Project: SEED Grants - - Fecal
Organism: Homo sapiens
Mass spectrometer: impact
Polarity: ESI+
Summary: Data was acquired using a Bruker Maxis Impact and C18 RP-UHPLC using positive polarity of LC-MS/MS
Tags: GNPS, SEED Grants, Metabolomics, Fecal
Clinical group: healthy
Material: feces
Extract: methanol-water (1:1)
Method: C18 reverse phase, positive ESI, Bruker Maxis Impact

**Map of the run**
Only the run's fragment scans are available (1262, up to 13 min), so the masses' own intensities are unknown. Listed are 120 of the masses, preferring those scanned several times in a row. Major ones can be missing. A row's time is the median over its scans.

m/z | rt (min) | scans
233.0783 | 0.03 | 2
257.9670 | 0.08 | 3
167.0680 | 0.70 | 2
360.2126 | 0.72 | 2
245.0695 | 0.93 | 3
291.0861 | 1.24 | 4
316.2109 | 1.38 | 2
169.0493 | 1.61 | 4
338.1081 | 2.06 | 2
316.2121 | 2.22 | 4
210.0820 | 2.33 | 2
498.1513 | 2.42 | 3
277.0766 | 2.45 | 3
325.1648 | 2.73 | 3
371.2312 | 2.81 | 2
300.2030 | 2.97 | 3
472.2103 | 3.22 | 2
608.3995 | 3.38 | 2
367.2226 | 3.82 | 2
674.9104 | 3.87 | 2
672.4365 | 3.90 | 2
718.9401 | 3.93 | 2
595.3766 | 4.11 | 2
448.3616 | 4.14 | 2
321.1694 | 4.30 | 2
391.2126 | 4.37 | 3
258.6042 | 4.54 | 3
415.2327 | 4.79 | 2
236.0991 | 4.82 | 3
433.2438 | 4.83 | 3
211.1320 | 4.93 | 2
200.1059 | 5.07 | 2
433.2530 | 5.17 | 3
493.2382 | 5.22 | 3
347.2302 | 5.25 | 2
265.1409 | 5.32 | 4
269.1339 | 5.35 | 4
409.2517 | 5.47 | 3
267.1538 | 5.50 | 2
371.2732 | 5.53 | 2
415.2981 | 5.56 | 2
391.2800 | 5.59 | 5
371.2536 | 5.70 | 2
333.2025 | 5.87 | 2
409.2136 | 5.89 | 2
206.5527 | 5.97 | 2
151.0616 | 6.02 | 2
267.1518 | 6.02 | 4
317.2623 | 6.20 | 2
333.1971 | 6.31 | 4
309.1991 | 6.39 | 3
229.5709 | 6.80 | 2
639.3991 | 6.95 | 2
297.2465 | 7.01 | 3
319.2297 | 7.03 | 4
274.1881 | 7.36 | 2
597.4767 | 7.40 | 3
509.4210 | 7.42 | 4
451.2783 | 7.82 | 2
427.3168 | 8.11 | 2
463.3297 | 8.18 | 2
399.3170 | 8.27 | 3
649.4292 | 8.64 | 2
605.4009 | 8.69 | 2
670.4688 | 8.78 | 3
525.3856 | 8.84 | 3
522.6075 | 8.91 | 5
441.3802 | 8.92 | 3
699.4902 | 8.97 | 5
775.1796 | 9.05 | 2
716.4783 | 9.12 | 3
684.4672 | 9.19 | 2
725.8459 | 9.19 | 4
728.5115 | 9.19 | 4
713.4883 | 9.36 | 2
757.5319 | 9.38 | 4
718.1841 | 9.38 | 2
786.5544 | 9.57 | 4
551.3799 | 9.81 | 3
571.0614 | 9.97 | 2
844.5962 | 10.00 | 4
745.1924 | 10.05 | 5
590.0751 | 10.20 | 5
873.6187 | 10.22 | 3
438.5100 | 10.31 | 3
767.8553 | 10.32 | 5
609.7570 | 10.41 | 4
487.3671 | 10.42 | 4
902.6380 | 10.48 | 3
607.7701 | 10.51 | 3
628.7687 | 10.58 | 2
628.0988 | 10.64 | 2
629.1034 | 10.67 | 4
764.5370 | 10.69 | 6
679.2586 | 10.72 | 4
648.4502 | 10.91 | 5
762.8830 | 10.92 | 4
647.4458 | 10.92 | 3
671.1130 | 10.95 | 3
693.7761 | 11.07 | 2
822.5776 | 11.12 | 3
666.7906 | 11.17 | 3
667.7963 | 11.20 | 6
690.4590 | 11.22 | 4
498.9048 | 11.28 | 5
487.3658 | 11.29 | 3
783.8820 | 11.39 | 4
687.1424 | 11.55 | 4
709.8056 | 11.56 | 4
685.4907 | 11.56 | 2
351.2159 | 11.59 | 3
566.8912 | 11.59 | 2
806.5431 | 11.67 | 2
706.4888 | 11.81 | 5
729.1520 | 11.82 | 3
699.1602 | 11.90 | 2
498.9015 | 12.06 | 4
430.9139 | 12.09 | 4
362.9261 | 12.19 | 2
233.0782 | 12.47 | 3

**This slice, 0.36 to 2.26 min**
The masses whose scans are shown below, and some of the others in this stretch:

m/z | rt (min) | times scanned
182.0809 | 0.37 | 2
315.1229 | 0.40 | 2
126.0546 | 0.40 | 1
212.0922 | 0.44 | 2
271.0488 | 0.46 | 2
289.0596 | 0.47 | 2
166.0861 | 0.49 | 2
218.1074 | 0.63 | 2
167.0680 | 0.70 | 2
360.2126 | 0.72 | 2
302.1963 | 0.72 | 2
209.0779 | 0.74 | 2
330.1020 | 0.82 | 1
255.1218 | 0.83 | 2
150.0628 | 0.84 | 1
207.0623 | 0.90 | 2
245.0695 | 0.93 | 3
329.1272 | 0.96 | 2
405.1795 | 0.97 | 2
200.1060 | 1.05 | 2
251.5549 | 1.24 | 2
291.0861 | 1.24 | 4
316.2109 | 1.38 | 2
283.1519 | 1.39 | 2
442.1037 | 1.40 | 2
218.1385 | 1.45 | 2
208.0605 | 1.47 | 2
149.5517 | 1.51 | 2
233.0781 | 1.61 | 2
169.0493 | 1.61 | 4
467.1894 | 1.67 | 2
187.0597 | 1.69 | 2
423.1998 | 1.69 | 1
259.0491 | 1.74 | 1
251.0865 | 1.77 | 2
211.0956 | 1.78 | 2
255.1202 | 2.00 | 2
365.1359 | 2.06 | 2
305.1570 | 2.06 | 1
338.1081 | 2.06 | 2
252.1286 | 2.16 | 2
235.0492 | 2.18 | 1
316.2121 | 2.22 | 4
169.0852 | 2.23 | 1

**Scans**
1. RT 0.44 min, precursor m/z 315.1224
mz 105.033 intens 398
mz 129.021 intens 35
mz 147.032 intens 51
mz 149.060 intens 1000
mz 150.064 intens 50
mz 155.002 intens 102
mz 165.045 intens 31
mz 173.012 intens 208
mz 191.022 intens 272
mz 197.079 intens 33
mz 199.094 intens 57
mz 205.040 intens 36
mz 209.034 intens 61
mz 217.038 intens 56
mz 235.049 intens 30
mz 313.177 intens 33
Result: Likely Diethylene glycol dibenzoate, O=C(OCCOCCOC(=O)c1ccccc1)c1ccccc1 (C18H18O5, [M+H]+). This scan alone may not settle the call. (p = 0.73).
Ranked candidates for C18H18O5 [M+H]+: Diethylene glycol dibenzoate, O=C(OCCOCCOC(=O)c1ccccc1)c1ccccc1, p=0.73; other, p=0.27
Annotated peaks: m/z 105.033 C7H5O+ benzoyl; m/z 149.060 C9H9O2+

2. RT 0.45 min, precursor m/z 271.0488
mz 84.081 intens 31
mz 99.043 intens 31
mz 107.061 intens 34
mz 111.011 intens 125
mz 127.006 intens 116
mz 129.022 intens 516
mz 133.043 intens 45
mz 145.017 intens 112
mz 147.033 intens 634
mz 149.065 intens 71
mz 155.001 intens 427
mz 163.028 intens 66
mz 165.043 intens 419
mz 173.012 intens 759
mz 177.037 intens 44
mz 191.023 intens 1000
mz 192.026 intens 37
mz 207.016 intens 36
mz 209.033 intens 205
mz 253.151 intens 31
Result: Likely metal adduct ion. (p = 0.62)

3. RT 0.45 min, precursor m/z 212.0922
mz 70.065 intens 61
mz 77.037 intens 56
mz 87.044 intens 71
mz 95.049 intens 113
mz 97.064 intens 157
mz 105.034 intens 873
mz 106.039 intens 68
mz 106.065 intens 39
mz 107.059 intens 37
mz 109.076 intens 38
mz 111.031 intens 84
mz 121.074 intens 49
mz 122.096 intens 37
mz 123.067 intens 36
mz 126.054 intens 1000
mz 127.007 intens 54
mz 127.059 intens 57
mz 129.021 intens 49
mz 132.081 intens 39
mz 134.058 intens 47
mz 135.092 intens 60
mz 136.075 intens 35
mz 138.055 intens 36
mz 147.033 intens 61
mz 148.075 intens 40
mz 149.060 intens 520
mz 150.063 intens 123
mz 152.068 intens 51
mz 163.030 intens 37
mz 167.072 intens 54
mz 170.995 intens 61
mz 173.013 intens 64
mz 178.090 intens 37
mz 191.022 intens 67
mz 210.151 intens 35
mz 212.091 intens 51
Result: Likely formula C10H13NO4 ([M+H]+, ion C10H14NO4+). This scan alone may not settle the call. (p = 0.71).
Annotated peaks: m/z 70.065 C4H8N+; m/z 77.037 C6H5+; m/z 87.044 C4H7O2+; m/z 95.049 C6H7O+; m/z 97.064 C6H9O+; m/z 105.034 C7H5O+; m/z 126.054 C6H8NO2+; m/z 149.060 C9H9O2+; m/z 167.072 C9H11O3+; m/z 212.091 C10H14NO4+ precursor

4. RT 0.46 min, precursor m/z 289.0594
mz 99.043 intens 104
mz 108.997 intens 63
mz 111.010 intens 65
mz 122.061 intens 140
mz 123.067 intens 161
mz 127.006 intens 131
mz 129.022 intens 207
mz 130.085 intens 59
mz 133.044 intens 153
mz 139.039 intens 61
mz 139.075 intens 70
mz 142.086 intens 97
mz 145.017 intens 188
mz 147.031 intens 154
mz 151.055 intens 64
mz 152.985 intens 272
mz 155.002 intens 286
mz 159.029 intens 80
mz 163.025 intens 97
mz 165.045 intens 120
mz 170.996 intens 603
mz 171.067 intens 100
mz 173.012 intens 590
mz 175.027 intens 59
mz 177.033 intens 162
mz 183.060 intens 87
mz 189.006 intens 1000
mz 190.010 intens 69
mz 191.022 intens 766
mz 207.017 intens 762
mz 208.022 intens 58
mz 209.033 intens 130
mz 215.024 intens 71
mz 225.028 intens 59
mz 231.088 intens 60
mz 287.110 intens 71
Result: Likely metal adduct ion. (p = 0.63)

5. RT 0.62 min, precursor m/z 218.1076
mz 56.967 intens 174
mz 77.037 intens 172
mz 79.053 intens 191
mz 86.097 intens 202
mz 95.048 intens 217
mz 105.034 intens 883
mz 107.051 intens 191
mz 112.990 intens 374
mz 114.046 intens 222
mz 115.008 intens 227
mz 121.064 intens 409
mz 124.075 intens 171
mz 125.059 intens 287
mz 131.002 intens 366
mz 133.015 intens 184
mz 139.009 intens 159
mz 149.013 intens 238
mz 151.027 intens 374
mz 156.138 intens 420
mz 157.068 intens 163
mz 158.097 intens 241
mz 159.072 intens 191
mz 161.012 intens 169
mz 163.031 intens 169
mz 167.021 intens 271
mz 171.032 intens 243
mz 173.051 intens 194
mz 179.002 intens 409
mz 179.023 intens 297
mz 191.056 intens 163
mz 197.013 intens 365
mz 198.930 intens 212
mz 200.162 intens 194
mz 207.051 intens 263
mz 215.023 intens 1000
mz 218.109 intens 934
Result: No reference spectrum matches. Formula: undetermined. Precursor loses C2H7N to 173.051. Small ions: 86.097 C5H12N+. Often a marker: 86.097 (leucine or isoleucine immonium); isomers are possible.

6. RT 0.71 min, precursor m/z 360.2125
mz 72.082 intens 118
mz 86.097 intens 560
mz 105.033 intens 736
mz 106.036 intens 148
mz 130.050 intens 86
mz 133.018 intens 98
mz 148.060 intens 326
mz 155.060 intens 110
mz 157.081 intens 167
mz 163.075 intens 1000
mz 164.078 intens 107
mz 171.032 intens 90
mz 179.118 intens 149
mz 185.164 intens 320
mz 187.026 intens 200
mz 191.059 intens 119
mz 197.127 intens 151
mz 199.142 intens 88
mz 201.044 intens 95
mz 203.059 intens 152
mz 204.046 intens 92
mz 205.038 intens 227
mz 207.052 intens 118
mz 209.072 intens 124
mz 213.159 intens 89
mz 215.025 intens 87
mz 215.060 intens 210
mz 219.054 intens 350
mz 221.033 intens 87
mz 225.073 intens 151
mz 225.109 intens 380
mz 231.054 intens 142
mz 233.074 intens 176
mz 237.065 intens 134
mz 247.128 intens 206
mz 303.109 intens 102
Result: Best ion formula, uncertain: C16H30N3O6+. This spectrum alone may not be enough to confirm it. (p = 0.54).
Ranked candidates for C16H29N3O6 [M+H]+: Leu-Val-Glu, CC(C)CC(N)C(=O)NC(C(=O)NC(CCC(=O)O)C(=O)O)C(C)C, p=0.08; Ile-Val-Glu, CCC(C)C(N)C(=O)NC(C(=O)NC(CCC(=O)O)C(=O)O)C(C)C, p=0.04; other, p=0.88
Annotated peaks: m/z 72.082 C4H10N+; m/z 86.097 C5H12N+; m/z 105.033 C7H5O+; m/z 130.050 C5H8NO3+; m/z 148.060 C5H10NO4+; m/z 155.060 C10H7N2+; m/z 163.075 C10H11O2+; m/z 179.118 C10H15N2O+; m/z 185.164 C10H21N2O+; m/z 191.059 C13H7N2+; m/z 197.127 C10H17N2O2+; m/z 199.142 C10H19N2O2+; m/z 213.159 C11H21N2O2+; m/z 225.109 C7H17N2O6+; m/z 247.128 C10H19N2O5+

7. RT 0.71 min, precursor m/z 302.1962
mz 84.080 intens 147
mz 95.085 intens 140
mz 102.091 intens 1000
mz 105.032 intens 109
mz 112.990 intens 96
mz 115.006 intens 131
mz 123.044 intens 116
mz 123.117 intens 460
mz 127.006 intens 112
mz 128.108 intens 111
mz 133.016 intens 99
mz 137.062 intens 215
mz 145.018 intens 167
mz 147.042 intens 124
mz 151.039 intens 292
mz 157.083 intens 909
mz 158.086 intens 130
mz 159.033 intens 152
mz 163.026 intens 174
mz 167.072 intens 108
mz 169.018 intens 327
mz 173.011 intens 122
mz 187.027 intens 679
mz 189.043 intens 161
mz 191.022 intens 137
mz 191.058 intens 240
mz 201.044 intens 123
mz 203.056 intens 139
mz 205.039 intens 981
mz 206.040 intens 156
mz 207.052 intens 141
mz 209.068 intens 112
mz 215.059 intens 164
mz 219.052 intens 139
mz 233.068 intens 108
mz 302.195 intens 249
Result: Best ion formula, uncertain: C15H28NO5+. This scan alone may not settle the call. Much of the strong signal is not assigned to this ion.

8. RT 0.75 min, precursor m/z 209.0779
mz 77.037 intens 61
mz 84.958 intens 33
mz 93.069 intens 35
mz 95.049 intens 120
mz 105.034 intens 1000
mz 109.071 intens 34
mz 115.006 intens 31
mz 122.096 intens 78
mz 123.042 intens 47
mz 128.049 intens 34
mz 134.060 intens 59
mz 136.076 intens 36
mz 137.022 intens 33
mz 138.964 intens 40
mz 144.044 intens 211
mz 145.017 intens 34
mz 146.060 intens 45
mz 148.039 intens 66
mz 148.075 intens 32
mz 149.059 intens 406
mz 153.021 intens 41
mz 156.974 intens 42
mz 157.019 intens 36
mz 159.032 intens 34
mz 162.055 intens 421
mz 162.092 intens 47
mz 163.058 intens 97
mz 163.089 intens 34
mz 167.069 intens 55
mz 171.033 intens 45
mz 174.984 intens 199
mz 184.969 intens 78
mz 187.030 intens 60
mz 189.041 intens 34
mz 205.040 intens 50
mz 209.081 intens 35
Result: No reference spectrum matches. Formula: undetermined.

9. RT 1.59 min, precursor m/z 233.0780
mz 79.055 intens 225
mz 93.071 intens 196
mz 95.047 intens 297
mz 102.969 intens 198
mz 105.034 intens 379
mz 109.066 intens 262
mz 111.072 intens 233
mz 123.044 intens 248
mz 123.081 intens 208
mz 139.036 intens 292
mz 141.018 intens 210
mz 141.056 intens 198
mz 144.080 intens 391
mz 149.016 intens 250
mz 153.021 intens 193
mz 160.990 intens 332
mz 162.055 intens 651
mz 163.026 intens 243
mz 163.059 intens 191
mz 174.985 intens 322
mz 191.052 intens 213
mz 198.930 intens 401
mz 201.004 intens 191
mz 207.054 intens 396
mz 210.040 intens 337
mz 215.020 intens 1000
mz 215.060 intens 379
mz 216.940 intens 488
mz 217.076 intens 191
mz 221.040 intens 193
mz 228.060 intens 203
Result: The ion is C11H14NaO4+. Another ion of the same compound would help confirm this. Much of the strong signal is not assigned to this ion.

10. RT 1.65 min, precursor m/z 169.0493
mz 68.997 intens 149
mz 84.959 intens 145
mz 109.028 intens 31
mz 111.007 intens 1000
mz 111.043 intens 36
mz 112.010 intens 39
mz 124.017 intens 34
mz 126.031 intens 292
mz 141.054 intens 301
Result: Tentatively 2,6-Dimethoxyquinone, COC1=CC(=O)C=C(OC)C1=O (C8H8O4, [M+H]+). (p = 0.60).
Ranked candidates for C8H8O4 [M+H]+: 2,6-Dimethoxyquinone, COC1=CC(=O)C=C(OC)C1=O, p=0.60; 2,5-Dimethoxy-1,4-benzoquinone, COC1=CC(=O)C(OC)=CC1=O, p=0.14; 4,5-dimethoxycyclohexa-3,5-diene-1,2-dione, COC1=CC(=O)C(=O)C=C1OC, p=0.05; 3,5-dimethoxycyclohexa-3,5-diene-1,2-dione, COC1=CC(=O)C(=O)C(OC)=C1, p=0.04; other, p=0.17
Annotated peaks: m/z 68.997 C3HO2+; m/z 111.007 C5H3O3+; m/z 141.054 C7H9O3+

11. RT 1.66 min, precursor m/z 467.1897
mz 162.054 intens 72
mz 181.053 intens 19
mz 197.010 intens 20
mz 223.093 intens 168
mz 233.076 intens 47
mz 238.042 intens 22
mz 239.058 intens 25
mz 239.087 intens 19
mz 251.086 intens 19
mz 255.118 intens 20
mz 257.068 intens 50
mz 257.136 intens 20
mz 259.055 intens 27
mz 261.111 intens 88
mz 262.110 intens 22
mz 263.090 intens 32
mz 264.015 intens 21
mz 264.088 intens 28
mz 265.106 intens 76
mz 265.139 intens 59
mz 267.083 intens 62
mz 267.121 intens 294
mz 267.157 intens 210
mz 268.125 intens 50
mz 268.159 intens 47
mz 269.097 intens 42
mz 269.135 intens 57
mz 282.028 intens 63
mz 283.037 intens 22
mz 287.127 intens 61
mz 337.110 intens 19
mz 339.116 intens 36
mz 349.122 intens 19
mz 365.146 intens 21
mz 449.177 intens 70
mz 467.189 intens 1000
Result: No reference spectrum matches. Ranked ion formulas (unconfirmed): C18H31N2O12+ 0.13. Precursor loses H2O to 449.177, C6H12O6 to 287.127.

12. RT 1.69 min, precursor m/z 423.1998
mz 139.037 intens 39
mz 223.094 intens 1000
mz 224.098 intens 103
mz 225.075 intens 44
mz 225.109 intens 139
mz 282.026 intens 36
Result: Best ion formula, uncertain: C20H32NaO8+. (p = 0.70).
Annotated peaks: m/z 223.094 C10H16NaO4+; m/z 225.109 C10H18NaO4+

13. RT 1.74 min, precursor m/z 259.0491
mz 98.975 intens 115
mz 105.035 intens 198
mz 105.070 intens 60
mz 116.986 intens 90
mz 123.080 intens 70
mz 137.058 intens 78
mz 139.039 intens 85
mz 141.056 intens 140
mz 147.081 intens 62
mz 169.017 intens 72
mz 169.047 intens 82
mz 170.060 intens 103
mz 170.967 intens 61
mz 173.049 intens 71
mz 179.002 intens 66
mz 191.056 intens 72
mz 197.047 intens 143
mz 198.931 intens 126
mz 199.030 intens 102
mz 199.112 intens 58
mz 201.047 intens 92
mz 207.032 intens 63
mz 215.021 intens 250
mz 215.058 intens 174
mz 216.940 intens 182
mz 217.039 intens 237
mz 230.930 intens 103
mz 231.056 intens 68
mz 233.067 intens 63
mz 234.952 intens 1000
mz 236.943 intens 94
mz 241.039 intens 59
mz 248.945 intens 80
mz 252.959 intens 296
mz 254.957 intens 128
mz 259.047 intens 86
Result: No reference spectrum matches. Formula: undetermined. Precursor loses C2H2O to 217.039, CO2 to 215.058.

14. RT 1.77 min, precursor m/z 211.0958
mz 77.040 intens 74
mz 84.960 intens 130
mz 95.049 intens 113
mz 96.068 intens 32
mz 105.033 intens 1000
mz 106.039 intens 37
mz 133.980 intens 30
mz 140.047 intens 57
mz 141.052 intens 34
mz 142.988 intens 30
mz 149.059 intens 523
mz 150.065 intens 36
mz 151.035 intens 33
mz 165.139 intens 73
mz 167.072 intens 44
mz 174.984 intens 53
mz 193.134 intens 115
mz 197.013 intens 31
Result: Tentatively 2-(2-Hydroxyethoxy)ethyl benzoate, O=C(OCCOCCO)c1ccccc1 (C11H14O4, [M+H]+). This scan alone may not settle the call. (p = 0.66).
Ranked candidates for C11H14O4 [M+H]+: 2-(2-Hydroxyethoxy)ethyl benzoate, O=C(OCCOCCO)c1ccccc1, p=0.66; other, p=0.34
Annotated peaks: m/z 77.040 C6H5+; m/z 95.049 C6H7O+; m/z 105.033 C7H5O+; m/z 149.059 C9H9O2+; m/z 167.072 C9H11O3+

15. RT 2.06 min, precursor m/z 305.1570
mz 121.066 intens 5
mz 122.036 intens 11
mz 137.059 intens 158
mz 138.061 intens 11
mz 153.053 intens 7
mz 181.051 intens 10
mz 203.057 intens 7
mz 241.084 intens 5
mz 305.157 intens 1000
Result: Likely Hexaethylene glycol, OCCOCCOCCOCCOCCOCCO (C12H26O7, [M+Na]+). Another ion of the same compound would help confirm this. (p = 0.79)

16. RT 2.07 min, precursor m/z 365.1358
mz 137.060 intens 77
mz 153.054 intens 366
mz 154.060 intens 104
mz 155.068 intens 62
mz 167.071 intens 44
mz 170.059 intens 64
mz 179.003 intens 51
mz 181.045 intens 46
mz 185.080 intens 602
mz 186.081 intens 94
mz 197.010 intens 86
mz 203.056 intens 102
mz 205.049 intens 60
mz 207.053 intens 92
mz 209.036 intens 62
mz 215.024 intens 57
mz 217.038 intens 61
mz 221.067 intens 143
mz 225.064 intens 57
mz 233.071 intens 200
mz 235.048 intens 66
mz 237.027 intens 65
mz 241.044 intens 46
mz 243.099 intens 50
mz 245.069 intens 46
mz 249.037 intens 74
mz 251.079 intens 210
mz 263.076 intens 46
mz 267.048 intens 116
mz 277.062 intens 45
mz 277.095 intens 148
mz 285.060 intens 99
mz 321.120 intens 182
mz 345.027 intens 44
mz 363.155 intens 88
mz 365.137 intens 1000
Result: Best ion formula, uncertain: C20H22NaO5+. Another ion of the same compound would help confirm this.

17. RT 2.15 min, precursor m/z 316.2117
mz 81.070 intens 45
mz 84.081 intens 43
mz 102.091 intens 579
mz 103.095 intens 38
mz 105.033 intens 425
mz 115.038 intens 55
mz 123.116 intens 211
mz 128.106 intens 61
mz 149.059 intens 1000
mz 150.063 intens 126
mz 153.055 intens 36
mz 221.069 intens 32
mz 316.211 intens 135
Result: Likely formula C16H29NO5 ([M+H]+, ion C16H30NO5+). (p = 0.87). Class: Fatty Acyls.
Ranked candidates for C16H29NO5 [M+H]+: COC(=O)CCC(=O)OCCN1C(C)(C)CC(O)CC1(C)C, p=0.21; COC(=O)CCC(=O)OC1CC(C)(C)N(CCO)C(C)(C)C1 (in silico), p=0.06; other, p=0.73
Annotated peaks: m/z 81.070 C6H9+; m/z 84.081 C5H10N+; m/z 102.091 C5H12NO+; m/z 105.033 C7H5O+; m/z 115.038 C5H7O3+; m/z 123.116 C9H15+; m/z 128.106 C7H14NO+; m/z 149.059 C9H9O2+; m/z 316.211 C16H30NO5+ precursor

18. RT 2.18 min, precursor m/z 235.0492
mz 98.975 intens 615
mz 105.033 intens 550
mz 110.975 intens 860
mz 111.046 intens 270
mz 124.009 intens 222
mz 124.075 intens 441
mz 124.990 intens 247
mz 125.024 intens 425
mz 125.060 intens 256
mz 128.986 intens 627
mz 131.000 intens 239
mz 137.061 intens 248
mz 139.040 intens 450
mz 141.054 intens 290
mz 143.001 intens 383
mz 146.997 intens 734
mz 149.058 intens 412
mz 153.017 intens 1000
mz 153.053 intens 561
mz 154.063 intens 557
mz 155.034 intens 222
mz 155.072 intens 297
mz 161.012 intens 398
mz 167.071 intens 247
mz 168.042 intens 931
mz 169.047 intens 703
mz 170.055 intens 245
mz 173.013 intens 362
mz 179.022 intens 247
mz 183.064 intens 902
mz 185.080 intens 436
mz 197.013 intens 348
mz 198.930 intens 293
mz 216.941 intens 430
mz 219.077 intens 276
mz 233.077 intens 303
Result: Probably not a sample metabolite as such: calcium adduct ion, CaC7H15O6+. (p = 0.59)

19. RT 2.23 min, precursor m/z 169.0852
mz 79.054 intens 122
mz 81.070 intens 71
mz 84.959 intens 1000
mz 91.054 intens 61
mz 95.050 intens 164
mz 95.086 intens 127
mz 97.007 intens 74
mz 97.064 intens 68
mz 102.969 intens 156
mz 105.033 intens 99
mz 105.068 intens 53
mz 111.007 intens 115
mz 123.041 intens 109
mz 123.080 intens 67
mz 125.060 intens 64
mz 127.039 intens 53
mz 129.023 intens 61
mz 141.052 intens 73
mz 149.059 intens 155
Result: Best ion formula, uncertain: C9H13O3+. Much of the strong signal is not assigned to this ion.

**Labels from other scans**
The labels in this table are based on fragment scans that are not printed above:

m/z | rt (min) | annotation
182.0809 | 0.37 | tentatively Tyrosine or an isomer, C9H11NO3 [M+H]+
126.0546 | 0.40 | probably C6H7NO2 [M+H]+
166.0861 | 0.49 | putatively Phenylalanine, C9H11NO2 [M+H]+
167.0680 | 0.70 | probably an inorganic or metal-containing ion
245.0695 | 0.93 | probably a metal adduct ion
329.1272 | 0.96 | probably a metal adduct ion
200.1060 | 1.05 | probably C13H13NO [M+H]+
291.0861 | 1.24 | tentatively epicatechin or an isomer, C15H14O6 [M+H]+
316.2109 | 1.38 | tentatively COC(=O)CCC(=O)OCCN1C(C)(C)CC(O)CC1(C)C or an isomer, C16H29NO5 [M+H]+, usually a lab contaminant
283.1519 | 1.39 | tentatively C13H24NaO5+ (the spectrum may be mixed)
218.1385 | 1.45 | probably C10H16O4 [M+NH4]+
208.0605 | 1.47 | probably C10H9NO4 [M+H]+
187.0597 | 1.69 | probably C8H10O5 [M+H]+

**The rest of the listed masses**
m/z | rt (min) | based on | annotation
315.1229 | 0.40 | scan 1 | likely Diethylene glycol dibenzoate, C18H18O5 [M+H]+, usually a lab contaminant
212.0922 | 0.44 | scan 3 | probably C10H13NO4 [M+H]+
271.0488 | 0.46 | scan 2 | probably a metal adduct ion
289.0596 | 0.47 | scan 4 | probably a metal adduct ion
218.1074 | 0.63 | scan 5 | unlabelled
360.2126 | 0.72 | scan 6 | tentatively C16H30N3O6+
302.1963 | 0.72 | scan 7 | tentatively C15H28NO5+ (the spectrum may be mixed)
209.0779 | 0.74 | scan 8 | unlabelled
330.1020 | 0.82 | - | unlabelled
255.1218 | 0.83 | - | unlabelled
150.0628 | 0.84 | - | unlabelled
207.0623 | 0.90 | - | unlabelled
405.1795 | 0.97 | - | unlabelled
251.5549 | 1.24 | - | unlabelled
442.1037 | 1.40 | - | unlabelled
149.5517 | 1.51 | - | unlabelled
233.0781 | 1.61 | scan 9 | probably C11H14NaO4+ (the spectrum may be mixed)
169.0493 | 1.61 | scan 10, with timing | tentatively 2,6-Dimethoxyquinone, C8H8O4 [M+H]+, though it may just be [M+H-H2O]+ of the molecule that gives 187.0597 (C8H10O5)
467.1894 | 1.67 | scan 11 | unlabelled
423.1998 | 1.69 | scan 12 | tentatively C20H32NaO8+
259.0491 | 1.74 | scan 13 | unlabelled
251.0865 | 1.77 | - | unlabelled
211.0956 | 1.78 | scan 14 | tentatively 2-(2-Hydroxyethoxy)ethyl benzoate, C11H14O4 [M+H]+, usually a lab contaminant
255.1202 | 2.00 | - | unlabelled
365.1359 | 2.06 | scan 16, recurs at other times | tentatively C20H22NaO5+ (perhaps background, or a peak's tail)
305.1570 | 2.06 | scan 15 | likely Hexaethylene glycol, C12H26O7 [M+Na]+, usually a lab contaminant
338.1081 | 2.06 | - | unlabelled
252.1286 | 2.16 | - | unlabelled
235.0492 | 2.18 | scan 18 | probably a calcium adduct ion
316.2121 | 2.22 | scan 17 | probably C16H29NO5 [M+H]+
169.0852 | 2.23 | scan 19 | tentatively C9H13O3+ (the spectrum may be mixed)